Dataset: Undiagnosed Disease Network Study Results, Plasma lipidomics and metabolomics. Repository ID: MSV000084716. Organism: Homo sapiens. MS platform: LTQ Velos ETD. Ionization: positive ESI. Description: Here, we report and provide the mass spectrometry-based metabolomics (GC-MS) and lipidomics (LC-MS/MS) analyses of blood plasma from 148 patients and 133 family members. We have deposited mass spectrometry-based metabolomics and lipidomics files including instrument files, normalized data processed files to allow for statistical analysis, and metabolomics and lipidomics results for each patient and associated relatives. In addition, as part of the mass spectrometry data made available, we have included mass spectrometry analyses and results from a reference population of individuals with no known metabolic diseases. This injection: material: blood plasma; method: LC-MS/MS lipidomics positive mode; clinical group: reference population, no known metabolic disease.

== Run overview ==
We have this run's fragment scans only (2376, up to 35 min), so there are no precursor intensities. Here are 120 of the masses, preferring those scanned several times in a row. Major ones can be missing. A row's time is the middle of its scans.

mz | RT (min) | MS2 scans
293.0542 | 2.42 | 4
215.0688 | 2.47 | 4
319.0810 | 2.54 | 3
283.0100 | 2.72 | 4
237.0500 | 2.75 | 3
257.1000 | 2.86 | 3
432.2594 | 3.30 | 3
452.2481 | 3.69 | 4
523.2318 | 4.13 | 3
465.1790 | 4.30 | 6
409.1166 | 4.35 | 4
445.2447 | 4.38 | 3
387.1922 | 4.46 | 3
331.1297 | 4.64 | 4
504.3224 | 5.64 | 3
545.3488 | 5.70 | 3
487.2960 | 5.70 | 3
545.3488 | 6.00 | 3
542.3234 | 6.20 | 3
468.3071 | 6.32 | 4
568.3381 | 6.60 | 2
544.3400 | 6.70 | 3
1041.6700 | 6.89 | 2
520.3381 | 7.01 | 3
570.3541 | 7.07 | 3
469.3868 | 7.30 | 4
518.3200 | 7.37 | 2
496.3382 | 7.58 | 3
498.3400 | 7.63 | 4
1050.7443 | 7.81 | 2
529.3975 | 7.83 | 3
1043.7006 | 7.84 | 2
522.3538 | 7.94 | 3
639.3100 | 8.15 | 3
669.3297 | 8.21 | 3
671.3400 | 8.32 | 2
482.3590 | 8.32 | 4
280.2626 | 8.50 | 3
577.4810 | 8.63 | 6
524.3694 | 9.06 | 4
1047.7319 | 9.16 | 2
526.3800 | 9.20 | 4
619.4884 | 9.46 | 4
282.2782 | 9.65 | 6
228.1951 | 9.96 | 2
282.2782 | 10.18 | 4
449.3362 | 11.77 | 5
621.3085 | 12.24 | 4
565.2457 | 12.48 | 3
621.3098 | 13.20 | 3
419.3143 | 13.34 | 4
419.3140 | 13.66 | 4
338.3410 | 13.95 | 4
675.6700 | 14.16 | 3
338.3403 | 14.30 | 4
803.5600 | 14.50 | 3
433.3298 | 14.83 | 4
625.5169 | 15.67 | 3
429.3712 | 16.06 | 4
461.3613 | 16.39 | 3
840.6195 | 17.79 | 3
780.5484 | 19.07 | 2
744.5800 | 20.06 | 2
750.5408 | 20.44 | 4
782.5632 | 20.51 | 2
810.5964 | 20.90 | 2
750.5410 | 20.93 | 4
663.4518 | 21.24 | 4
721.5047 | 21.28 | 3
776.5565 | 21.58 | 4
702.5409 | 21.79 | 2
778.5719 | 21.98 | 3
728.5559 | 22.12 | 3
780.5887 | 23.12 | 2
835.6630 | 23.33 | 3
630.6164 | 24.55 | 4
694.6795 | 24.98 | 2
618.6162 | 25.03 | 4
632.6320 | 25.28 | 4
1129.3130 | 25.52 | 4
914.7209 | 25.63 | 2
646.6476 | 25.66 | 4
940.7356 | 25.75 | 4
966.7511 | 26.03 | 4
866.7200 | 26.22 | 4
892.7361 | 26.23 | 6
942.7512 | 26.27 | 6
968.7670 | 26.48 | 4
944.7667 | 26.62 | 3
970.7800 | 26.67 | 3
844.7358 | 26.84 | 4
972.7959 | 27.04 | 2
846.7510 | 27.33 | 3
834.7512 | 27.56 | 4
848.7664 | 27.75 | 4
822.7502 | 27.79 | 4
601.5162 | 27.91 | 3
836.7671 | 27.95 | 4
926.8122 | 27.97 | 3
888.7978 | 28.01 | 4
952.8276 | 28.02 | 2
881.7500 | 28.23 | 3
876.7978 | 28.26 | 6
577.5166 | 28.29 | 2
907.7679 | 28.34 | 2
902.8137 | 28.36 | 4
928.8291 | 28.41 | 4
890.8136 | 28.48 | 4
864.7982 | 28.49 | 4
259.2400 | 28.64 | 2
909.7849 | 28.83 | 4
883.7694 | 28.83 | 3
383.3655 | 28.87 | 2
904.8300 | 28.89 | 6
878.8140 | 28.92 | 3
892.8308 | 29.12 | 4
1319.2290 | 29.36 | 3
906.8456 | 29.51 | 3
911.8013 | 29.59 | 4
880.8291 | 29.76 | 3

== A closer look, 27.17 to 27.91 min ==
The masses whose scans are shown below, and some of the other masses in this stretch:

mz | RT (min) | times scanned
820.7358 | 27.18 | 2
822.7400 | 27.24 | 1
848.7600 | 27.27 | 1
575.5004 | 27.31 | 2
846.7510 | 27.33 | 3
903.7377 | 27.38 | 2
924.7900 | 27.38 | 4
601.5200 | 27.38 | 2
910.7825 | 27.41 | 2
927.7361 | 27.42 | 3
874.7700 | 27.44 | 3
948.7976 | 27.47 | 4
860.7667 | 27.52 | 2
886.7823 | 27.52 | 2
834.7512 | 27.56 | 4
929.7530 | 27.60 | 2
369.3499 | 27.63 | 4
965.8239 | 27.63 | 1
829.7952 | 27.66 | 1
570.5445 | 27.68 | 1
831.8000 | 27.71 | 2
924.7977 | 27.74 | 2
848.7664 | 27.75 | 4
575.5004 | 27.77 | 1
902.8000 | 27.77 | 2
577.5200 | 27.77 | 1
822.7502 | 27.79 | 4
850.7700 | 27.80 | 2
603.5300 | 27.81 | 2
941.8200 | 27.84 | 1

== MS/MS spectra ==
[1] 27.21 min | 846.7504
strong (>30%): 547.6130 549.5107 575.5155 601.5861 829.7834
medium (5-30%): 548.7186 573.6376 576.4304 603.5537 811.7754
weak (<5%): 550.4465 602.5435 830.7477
Ion formula C53H100NO6+; adduct and structure open. A better scan would help confirm this.

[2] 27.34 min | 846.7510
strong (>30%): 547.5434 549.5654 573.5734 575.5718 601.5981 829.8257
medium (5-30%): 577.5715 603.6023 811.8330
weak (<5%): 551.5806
Tentative composition C53H100NO6+.

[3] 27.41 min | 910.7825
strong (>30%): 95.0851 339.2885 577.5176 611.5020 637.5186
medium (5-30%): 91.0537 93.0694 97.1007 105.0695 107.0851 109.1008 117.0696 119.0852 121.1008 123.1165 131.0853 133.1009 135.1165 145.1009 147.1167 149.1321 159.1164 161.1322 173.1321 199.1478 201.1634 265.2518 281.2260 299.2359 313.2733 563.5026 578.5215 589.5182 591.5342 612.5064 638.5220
Level 3: TG 55:6 | C58H100O6 | [M+NH4]+.
Assigned peaks:
- m/z 91.0537 C7H7+
- m/z 93.0694 C7H9+
- m/z 95.0851 C7H11+
- m/z 97.1007 C7H13+
- m/z 105.0695 C8H9+
- m/z 107.0851 C8H11+
- m/z 109.1008 C8H13+
- m/z 117.0696 C9H9+
- m/z 119.0852 C9H11+
- m/z 121.1008 C9H13+
- m/z 123.1165 C9H15+
- m/z 131.0853 C10H11+
- m/z 133.1009 C10H13+
- m/z 135.1165 C10H15+
- m/z 145.1009 C11H13+
- m/z 147.1167 C11H15+
- m/z 149.1321 C11H17+
- m/z 159.1164 C12H15+
- m/z 161.1322 C12H17+
- m/z 173.1321 C13H17+
- m/z 199.1478 C15H19+
- m/z 201.1634 C15H21+
- m/z 265.2518 C18H33O+
- m/z 281.2260 C21H29+
- m/z 299.2359 C21H31O+
- m/z 313.2733 C19H37O3+
- m/z 339.2885 C21H39O3+
- m/z 563.5026 C36H67O4+
- m/z 577.5176 C37H69O4+
- m/z 589.5182 C38H69O4+
- m/z 591.5342 C38H71O4+
- m/z 611.5020 C40H67O4+
- m/z 637.5186 C42H69O4+

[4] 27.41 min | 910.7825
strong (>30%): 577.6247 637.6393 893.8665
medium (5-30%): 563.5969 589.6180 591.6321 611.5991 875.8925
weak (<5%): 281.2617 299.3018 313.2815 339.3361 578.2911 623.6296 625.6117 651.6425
Tentative composition C58H104NO6+.

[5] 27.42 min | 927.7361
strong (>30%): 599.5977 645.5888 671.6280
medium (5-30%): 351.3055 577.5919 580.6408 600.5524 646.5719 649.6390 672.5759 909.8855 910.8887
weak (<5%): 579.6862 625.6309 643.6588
Tentative composition C59H100NaO6+.
Assigned peaks:
- m/z 577.5919 C39H77O2+
- m/z 599.5977 C38H79O4+
- m/z 671.6280 C43H84NaO3+

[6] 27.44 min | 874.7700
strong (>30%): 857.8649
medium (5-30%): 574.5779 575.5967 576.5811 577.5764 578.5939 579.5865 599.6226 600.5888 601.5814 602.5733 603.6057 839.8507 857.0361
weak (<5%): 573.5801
Tentative composition C55H102NO6+. What was isolated is the M+2 isotope of that ion.

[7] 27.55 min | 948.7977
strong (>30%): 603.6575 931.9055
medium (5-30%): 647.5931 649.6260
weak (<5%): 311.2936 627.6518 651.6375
Ion formula C61H106NO6+; adduct and structure open. A better scan would help confirm this.

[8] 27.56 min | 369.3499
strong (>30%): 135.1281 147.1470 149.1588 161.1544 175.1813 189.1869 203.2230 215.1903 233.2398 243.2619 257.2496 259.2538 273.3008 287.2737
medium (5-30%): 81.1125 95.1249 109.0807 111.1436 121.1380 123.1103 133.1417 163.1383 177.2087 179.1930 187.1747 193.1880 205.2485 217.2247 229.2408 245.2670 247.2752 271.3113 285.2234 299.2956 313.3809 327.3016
Ion formula C27H45+; adduct and structure open. A better scan would help confirm this. Some main peaks are unassigned, so the spectrum may be mixed.

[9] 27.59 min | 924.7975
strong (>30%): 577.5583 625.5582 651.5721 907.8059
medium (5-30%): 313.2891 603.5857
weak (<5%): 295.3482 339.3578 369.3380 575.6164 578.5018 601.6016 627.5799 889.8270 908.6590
Tentative composition C59H106NO6+.

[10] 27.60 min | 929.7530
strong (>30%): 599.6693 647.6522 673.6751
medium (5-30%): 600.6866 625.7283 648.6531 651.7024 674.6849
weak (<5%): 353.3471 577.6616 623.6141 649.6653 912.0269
Ion formula C59H102NaO6+; adduct and structure open. A better scan would help confirm this.

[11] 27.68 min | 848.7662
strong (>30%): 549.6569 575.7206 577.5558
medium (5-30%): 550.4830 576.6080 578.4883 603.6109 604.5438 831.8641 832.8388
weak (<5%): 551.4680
Tentative composition C53H102NO6+.

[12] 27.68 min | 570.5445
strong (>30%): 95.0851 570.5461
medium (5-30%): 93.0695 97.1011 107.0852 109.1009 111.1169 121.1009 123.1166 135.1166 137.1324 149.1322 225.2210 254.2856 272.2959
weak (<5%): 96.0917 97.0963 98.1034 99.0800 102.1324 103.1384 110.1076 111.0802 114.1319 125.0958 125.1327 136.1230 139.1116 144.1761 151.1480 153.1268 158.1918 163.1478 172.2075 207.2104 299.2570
By mass alone: 163.1478 C12H19+, 153.1268 C10H17O+, 151.1480 C11H19+, 149.1322 C11H17+, 139.1116 C9H15O+, 137.1324 C10H17+, 135.1166 C10H15+, 125.1327 C9H17+, 123.1166 C9H15+, 121.1009 C9H13+, 111.1169 C8H15+, 109.1009 C8H13+, 107.0852 C8H11+, 97.1011 C7H13+, 95.0851 C7H11+, 93.0695 C7H9+. Formula: undetermined. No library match.

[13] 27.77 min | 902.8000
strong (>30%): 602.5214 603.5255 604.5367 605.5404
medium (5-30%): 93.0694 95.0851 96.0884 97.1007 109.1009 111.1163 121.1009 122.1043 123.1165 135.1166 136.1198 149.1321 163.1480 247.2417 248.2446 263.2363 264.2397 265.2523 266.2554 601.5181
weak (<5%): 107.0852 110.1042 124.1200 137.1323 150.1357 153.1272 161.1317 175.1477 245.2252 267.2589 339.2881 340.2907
By mass alone: 163.1480 C12H19+, 149.1321 C11H17+, 135.1166 C10H15+, 123.1165 C9H15+, 121.1009 C9H13+, 111.1163 C8H15+, 109.1009 C8H13+, 97.1007 C7H13+, 95.0851 C7H11+, 93.0694 C7H9+. Formula: undetermined. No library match.

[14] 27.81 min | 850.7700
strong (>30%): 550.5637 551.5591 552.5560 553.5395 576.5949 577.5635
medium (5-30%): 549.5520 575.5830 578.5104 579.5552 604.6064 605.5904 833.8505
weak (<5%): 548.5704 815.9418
Tentative composition C53H102NO6+. What was isolated is the M+2 isotope of that ion.

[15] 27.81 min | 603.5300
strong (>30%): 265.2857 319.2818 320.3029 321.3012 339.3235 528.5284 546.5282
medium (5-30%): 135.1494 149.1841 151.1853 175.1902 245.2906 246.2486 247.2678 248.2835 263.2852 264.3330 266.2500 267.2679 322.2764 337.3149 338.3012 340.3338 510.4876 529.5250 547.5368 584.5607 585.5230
Ion formula C39H71O4+; adduct and structure open. A better scan would help confirm this.

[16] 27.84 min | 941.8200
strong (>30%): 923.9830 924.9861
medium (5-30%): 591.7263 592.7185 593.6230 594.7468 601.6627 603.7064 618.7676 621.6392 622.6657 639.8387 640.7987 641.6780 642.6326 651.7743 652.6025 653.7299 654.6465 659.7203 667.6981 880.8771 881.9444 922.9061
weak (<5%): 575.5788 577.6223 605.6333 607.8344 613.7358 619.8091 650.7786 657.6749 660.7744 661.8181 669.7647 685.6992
Tentative composition C59H109N2O6+. Another ion of the same compound would help confirm this.

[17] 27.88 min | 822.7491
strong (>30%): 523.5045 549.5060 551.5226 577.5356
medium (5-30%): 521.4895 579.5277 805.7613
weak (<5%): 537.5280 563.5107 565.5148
Tentative composition C51H100NO6+.

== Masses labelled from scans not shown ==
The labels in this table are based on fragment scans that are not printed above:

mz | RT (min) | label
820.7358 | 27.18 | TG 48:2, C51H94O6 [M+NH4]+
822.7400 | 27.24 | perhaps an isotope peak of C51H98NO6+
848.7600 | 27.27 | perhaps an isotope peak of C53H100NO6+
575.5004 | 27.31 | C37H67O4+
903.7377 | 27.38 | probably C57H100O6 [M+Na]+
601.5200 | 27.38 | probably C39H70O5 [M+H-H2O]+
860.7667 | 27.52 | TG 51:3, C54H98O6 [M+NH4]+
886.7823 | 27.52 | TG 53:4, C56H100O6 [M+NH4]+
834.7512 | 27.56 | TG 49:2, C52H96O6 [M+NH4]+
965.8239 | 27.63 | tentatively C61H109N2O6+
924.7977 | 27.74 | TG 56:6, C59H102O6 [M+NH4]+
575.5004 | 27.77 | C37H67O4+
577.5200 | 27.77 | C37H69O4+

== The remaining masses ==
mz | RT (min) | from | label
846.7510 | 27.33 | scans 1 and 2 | probably C53H100NO6+
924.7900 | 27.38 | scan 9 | tentatively C59H106NO6+
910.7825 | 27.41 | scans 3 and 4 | TG 55:6, C58H100O6 [M+NH4]+
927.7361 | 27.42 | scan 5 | tentatively C59H100NaO6+
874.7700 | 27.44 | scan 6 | perhaps an isotope peak of C55H102NO6+
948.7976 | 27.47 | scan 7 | probably C61H106NO6+
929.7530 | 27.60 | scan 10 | probably C59H102NaO6+
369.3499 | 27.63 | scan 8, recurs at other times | probably C27H45+ (the spectrum may be mixed) (perhaps background, or a peak's tail)
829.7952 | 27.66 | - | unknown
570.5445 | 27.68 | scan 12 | unknown
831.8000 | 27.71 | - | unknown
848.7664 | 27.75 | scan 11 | tentatively C53H102NO6+
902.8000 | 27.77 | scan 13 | unknown
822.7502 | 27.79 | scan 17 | tentatively C51H100NO6+
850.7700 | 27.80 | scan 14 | perhaps an isotope peak of C53H102NO6+
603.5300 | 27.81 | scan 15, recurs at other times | probably C39H71O4+ (perhaps background, or a peak's tail)
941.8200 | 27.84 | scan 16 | tentatively C59H109N2O6+